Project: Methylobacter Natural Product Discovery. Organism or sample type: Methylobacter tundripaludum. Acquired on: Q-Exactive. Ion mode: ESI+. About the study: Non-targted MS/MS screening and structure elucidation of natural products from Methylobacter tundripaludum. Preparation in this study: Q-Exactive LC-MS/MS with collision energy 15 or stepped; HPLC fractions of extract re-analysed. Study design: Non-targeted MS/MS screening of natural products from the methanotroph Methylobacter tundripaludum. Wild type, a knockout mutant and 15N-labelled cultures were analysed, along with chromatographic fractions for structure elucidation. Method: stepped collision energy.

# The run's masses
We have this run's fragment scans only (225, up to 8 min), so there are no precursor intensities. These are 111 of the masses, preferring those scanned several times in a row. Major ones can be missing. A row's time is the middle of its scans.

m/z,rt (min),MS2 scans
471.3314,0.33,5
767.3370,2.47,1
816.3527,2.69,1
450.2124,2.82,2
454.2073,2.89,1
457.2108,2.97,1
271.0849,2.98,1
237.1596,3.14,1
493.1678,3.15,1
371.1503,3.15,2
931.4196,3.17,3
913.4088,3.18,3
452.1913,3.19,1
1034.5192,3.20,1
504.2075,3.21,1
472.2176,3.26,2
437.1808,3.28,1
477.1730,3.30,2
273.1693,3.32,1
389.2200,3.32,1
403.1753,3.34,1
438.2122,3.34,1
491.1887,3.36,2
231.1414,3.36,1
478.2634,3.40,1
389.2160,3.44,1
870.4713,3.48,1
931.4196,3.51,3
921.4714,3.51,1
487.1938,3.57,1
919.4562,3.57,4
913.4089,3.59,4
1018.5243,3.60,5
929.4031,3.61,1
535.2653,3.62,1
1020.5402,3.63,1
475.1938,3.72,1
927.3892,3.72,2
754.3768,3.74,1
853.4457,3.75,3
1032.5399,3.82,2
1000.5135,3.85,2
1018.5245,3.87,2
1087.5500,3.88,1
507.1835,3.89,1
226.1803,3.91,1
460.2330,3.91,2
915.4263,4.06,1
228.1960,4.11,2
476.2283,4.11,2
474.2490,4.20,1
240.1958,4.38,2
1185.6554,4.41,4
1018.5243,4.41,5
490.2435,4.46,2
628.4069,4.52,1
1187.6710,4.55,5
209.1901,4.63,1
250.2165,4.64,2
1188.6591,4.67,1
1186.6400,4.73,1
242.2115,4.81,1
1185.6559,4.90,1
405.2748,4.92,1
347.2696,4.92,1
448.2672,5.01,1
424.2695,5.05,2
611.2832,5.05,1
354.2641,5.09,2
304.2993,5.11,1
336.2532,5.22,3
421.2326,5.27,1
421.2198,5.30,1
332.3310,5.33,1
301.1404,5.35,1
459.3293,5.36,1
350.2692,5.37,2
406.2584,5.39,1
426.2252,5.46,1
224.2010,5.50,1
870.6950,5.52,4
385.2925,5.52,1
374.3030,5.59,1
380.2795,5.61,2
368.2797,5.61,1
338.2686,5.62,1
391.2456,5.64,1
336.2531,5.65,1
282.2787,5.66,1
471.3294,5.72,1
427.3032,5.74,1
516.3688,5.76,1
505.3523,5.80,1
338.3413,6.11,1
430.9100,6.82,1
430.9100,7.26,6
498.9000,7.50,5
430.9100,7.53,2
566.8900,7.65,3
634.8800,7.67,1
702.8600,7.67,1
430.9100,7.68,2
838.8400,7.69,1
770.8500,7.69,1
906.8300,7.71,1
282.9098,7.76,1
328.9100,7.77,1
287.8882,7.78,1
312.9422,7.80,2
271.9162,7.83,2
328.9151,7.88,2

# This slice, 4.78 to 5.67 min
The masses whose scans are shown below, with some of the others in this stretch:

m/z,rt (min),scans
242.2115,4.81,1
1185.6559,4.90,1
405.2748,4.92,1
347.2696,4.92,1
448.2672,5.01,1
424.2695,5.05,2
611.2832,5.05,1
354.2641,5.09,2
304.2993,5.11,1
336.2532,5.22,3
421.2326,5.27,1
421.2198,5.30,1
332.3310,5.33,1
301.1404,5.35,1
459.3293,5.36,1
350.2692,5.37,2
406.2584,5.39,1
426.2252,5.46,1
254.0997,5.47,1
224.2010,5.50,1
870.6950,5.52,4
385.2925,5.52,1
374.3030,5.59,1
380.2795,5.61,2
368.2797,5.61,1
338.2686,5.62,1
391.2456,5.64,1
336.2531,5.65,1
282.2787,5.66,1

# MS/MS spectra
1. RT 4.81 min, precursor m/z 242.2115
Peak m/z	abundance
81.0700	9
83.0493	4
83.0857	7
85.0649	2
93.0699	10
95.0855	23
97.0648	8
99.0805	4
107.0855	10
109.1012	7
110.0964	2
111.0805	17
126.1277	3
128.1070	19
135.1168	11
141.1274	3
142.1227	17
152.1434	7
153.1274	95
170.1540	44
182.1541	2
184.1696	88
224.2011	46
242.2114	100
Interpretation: Ion formula C14H28NO2+; adduct and structure open.
Peak assignments: 81.0700 = C6H9+ (loss of C8H19NO2) | 83.0493 = C5H7O+ (loss of C9H21NO) | 83.0857 = C6H11+ (loss of C8H17NO2) | 93.0699 = C7H9+ | 95.0855 = C7H11+ (loss of C7H17NO2) | 97.0648 = C6H9O+ (loss of C8H19NO) | 107.0855 = C8H11+ | 109.1012 = C8H13+ (loss of C6H15NO2) | 111.0805 = C7H11O+ (loss of C7H17NO) | 128.1070 = C7H14NO+ (loss of C7H14O) | 142.1227 = C8H16NO+ (loss of C6H12O) | 152.1434 = C10H18N+ (loss of C4H10O2) | 153.1274 = C10H17O+ (loss of C4H11NO) | 170.1540 = C10H20NO+ (loss of C4H8O) | 184.1696 = C11H22NO+ (loss of C3H6O) | 224.2011 = C14H26NO+ (loss of H2O) | 242.2114 = precursor

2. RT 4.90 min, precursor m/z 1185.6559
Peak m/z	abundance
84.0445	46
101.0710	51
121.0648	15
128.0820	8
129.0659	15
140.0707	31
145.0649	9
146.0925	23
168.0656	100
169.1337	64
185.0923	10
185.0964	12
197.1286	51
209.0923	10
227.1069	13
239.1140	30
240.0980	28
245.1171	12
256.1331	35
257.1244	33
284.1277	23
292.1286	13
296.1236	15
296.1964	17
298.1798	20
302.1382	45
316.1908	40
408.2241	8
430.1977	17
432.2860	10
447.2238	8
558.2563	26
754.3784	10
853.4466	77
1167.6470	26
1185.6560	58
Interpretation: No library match. No confident formula. Losses from the precursor: H2O to 1167.6470. Fragments with one fitting formula: 169.1337 C9H17N2O+, 168.0656 C8H10NO3+, 146.0925 C5H12N3O2+, 140.0707 C7H10NO2+, 129.0659 C5H9N2O2+, 101.0710 C4H9N2O+, 84.0445 C4H6NO+.

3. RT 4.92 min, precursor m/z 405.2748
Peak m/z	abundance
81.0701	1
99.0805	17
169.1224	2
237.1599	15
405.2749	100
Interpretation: Best ion formula, uncertain: C23H37N2O4+.
Peak assignments: 81.0701 = C6H9+ | 99.0805 = C6H11O+ | 169.1224 = C10H17O2+ | 237.1599 = C13H21N2O2+ (loss of C10H16O2) | 405.2749 = precursor

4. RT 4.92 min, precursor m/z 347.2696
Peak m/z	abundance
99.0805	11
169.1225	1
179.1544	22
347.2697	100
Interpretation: Ion formula C21H35N2O2+; adduct and structure open.
Peak assignments: 99.0805 = C6H11O+ | 169.1225 = C10H17O2+ (loss of C11H18N2) | 179.1544 = C11H19N2+ (loss of C10H16O2) | 347.2697 = precursor

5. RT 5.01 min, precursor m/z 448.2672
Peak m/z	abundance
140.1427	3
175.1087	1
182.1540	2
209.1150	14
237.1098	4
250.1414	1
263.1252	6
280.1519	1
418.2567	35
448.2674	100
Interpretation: Ion C23H39NNaO6+, likely [M+Na]+ of C23H39NO6; structure open.
Peak assignments: 140.1427 = C9H18N+ | 182.1540 = C11H20NO+ | 209.1150 = C10H18NaO3+ | 237.1098 = C11H18NaO4+ | 250.1414 = C12H21NNaO3+ (loss of C11H18O3) | 263.1252 = C13H20NaO4+ (loss of C10H19NO2) | 418.2567 = C22H37NNaO5+ (loss of CH2O) | 448.2674 = precursor

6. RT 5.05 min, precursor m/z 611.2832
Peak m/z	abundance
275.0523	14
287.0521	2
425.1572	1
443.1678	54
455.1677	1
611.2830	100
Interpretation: Ion C32H44NaO10+, likely [M+Na]+ of C32H44O10; structure open. A better scan would help confirm this.
Peak assignments: 275.0523 = C12H12NaO6+ | 443.1678 = C22H28NaO8+ (loss of C10H16O2) | 611.2830 = precursor

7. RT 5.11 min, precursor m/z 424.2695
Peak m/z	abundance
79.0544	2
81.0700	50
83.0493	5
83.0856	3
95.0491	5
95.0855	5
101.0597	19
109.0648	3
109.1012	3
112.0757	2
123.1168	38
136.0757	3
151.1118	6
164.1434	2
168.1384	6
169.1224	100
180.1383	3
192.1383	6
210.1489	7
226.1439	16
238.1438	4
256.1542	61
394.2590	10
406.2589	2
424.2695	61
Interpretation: Ion C23H38NO6+, likely [M+H]+ of C23H37NO6; structure open.
Peak assignments: 81.0700 = C6H9+ | 83.0493 = C5H7O+ | 95.0491 = C6H7O+ | 95.0855 = C7H11+ | 101.0597 = C5H9O2+ | 123.1168 = C9H15+ | 151.1118 = C10H15O+ | 168.1384 = C10H18NO+ | 169.1224 = C10H17O2+ | 192.1383 = C12H18NO+ | 210.1489 = C12H20NO2+ | 226.1439 = C12H20NO3+ (loss of C11H18O3) | 256.1542 = C13H22NO4+ (loss of C10H16O2) | 394.2590 = C22H36NO5+ (loss of CH2O) | 424.2695 = precursor

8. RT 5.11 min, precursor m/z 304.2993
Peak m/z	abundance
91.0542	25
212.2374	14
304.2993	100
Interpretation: Benzododecinium, CCCCCCCCCCCC[N+](C)(C)Cc1ccccc1 or a close isomer (C21H38N, [M]+).
Peak assignments: 91.0542 = C7H7+ | 212.2374 = C14H30N+ (loss of C7H8) | 304.2993 = precursor

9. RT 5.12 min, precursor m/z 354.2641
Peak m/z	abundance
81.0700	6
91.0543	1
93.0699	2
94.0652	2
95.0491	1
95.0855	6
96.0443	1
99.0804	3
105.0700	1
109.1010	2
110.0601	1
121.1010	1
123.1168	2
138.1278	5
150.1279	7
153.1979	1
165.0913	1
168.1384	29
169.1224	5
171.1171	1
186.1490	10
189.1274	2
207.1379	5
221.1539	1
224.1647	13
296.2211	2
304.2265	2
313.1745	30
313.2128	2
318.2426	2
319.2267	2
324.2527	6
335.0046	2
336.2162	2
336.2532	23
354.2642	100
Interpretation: Best ion formula, uncertain: C20H36NO4+. The call may need more than this one scan.
Peak assignments: 81.0700 = C6H9+ | 91.0543 = C7H7+ | 93.0699 = C7H9+ | 95.0491 = C6H7O+ | 95.0855 = C7H11+ | 99.0804 = C6H11O+ | 105.0700 = C8H9+ | 109.1010 = C8H13+ | 121.1010 = C9H13+ | 123.1168 = C9H15+ | 150.1279 = C10H16N+ | 165.0913 = C10H13O2+ (loss of C10H23NO2) | 168.1384 = C10H18NO+ (loss of C10H18O3) | 169.1224 = C10H17O2+ (loss of C10H19NO2) | 171.1171 = C13H15+ | 186.1490 = C10H20NO2+ (loss of C10H16O2) | 189.1274 = C13H17O+ | 207.1379 = C13H19O2+ (loss of C7H17NO2) | 221.1539 = C14H21O2+ (loss of C6H15NO2) | 224.1647 = C13H22NO2+ (loss of C7H14O2) | 296.2211 = C17H30NO3+ (loss of C3H6O) | 304.2265 = C19H30NO2+ | 318.2426 = C20H32NO2+ (loss of 2 H2O) | 319.2267 = C20H31O3+ (loss of H2O + NH3) | 324.2527 = C19H34NO3+ (loss of CH2O) | 336.2532 = C20H34NO3+ (loss of H2O) | 354.2642 = precursor

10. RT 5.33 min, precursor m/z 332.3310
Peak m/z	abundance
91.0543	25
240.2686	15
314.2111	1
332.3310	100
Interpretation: Tentatively Benzyl-dimethyl-tetradecylammonium, CCCCCCCCCCCCCC[N+](C)(C)Cc1ccccc1 or a related isomer (C23H42N, [M]+). Class: Benzene and substituted derivatives.
Peak assignments: 91.0543 = C7H7+ | 240.2686 = C16H34N+ (loss of C7H8) | 332.3310 = precursor

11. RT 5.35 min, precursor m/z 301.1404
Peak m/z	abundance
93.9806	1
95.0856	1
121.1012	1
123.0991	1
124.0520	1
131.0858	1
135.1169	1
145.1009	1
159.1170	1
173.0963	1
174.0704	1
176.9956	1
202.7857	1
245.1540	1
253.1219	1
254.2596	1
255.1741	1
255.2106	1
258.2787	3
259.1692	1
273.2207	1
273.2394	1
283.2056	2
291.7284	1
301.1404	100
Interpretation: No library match. No confident formula. Fragments with one fitting formula: 159.1170 C12H15+, 145.1009 C11H13+, 135.1169 C10H15+, 131.0858 C10H11+, 121.1012 C9H13+, 95.0856 C7H11+.

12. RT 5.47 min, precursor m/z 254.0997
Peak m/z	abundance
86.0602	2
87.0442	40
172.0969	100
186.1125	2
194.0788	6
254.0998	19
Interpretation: [M+Na]+ of C10H17NO5; best candidate, uncertain: 2-[acetyl(2-acetyloxyethyl)amino]ethyl acetate, CC(=O)OCCN(CCOC(C)=O)C(C)=O.
Peak assignments: 87.0442 = C4H7O2+ (loss of C6H10NNaO3) | 172.0969 = C8H14NO3+ (loss of C2H3NaO2) | 194.0788 = C8H13NNaO3+ (loss of C2H4O2) | 254.0998 = precursor
Ranked candidates for C10H17NO5 [M+Na]+: 2-[acetyl(2-acetyloxyethyl)amino]ethyl acetate, CC(=O)OCCN(CCOC(C)=O)C(C)=O, p=0.65 | something else, p=0.35

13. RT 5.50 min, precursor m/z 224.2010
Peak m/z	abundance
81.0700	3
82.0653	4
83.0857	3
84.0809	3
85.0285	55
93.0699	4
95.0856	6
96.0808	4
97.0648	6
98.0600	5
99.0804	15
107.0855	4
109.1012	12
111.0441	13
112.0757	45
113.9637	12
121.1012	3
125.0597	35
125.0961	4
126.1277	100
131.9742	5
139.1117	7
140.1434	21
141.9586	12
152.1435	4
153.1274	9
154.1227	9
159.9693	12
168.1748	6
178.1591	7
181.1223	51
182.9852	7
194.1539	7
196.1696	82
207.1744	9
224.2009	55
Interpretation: Ion C14H26NO+, likely [M+H]+ of C14H25NO; structure open.
Peak assignments: 82.0653 = C5H8N+ (loss of C9H18O) | 95.0856 = C7H11+ (loss of C7H15NO) | 97.0648 = C6H9O+ (loss of C8H17N) | 98.0600 = C5H8NO+ (loss of C9H18) | 99.0804 = C6H11O+ (loss of C8H15N) | 107.0855 = C8H11+ (loss of C6H15NO) | 109.1012 = C8H13+ (loss of C6H13NO) | 112.0757 = C6H10NO+ (loss of C8H16) | 126.1277 = C8H16N+ (loss of C6H10O) | 139.1117 = C9H15O+ (loss of C5H11N) | 140.1434 = C9H18N+ (loss of C5H8O) | 153.1274 = C10H17O+ (loss of C4H9N) | 154.1227 = C9H16NO+ (loss of C5H10) | 168.1748 = C11H22N+ (loss of C3H4O) | 178.1591 = C12H20N+ (loss of C2H6O) | 194.1539 = C12H20NO+ (loss of C2H6) | 196.1696 = C12H22NO+ (loss of C2H4) | 207.1744 = C14H23O+ (loss of NH3) | 224.2009 = precursor

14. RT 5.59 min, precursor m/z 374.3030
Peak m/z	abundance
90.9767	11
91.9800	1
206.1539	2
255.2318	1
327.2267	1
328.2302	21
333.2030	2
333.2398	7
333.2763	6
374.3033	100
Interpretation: Ion formula C22H41NNaO2+; adduct and structure open. Another ion of the same compound would help confirm this.

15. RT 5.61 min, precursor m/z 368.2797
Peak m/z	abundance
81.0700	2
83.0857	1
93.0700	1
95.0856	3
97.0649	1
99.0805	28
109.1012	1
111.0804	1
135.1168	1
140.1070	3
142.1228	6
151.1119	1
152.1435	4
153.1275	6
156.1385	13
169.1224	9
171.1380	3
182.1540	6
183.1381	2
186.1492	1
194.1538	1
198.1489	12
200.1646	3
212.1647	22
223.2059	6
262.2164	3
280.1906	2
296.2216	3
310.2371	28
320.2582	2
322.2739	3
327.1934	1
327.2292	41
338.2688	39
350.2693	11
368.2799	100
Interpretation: Ion formula C21H38NO4+; adduct and structure open.
Peak assignments: 81.0700 = C6H9+ | 95.0856 = C7H11+ | 99.0805 = C6H11O+ | 140.1070 = C8H14NO+ | 142.1228 = C8H16NO+ | 152.1435 = C10H18N+ | 153.1275 = C10H17O+ | 156.1385 = C9H18NO+ | 169.1224 = C10H17O2+ (loss of C11H21NO2) | 171.1380 = C10H19O2+ (loss of C11H19NO2) | 182.1540 = C11H20NO+ (loss of C10H18O3) | 183.1381 = C11H19O2+ (loss of C10H19NO2) | 198.1489 = C11H20NO2+ (loss of C10H18O2) | 200.1646 = C11H22NO2+ (loss of C10H16O2) | 212.1647 = C12H22NO2+ (loss of C9H16O2) | 223.2059 = C15H27O+ (loss of C6H11NO3) | 262.2164 = C17H28NO+ (loss of C4H10O3) | 280.1906 = C16H26NO3+ (loss of C5H12O) | 296.2216 = C17H30NO3+ (loss of C4H8O) | 310.2371 = C18H32NO3+ (loss of C3H6O) | 320.2582 = C20H34NO2+ (loss of CH4O2) | 322.2739 = C20H36NO2+ (loss of CH2O2) | 338.2688 = C20H36NO3+ (loss of CH2O) | 350.2693 = C21H36NO3+ (loss of H2O) | 368.2799 = precursor

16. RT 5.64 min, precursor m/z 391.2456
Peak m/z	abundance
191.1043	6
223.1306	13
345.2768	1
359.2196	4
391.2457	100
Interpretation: Ion C21H36NaO5+, likely [M+Na]+ of C21H36O5; structure open.
Peak assignments: 191.1043 = C10H16NaO2+ | 223.1306 = C11H20NaO3+ (loss of C10H16O2) | 359.2196 = C20H32NaO4+ (loss of CH4O) | 391.2457 = precursor

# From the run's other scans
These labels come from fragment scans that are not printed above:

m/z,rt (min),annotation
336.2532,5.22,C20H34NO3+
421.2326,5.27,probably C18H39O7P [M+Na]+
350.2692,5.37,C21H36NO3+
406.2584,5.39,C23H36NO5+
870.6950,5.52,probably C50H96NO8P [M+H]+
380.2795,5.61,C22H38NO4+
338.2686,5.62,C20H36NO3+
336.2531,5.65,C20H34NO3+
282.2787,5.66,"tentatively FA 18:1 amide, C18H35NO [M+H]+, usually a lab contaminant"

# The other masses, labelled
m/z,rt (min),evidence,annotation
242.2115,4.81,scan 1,C14H28NO2+
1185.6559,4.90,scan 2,unassigned
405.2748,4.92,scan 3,tentatively C23H37N2O4+
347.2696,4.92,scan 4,C21H35N2O2+
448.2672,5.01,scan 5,probably C23H39NO6 [M+Na]+
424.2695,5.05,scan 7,probably C23H37NO6 [M+H]+
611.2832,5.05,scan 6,probably C32H44O10 [M+Na]+
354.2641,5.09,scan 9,tentatively C20H36NO4+
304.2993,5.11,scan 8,"Benzododecinium or an isomer, C21H38N [M]+, usually a lab contaminant"
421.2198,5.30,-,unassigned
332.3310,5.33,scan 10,"tentatively Benzyl-dimethyl-tetradecylammonium or an isomer, C23H42N [M]+, usually a lab contaminant"
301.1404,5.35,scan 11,unassigned
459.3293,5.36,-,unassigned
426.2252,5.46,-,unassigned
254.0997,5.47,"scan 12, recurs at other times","tentatively 2-[acetyl(2-acetyloxyethyl)amino]ethyl acetate, C10H17NO5 [M+Na]+, usually a lab contaminant (perhaps background, or a peak's tail)"
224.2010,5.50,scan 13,probably C14H25NO [M+H]+
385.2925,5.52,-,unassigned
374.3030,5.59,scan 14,probably C22H41NNaO2+
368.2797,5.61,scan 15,C21H38NO4+
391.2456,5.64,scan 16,probably C21H36O5 [M+Na]+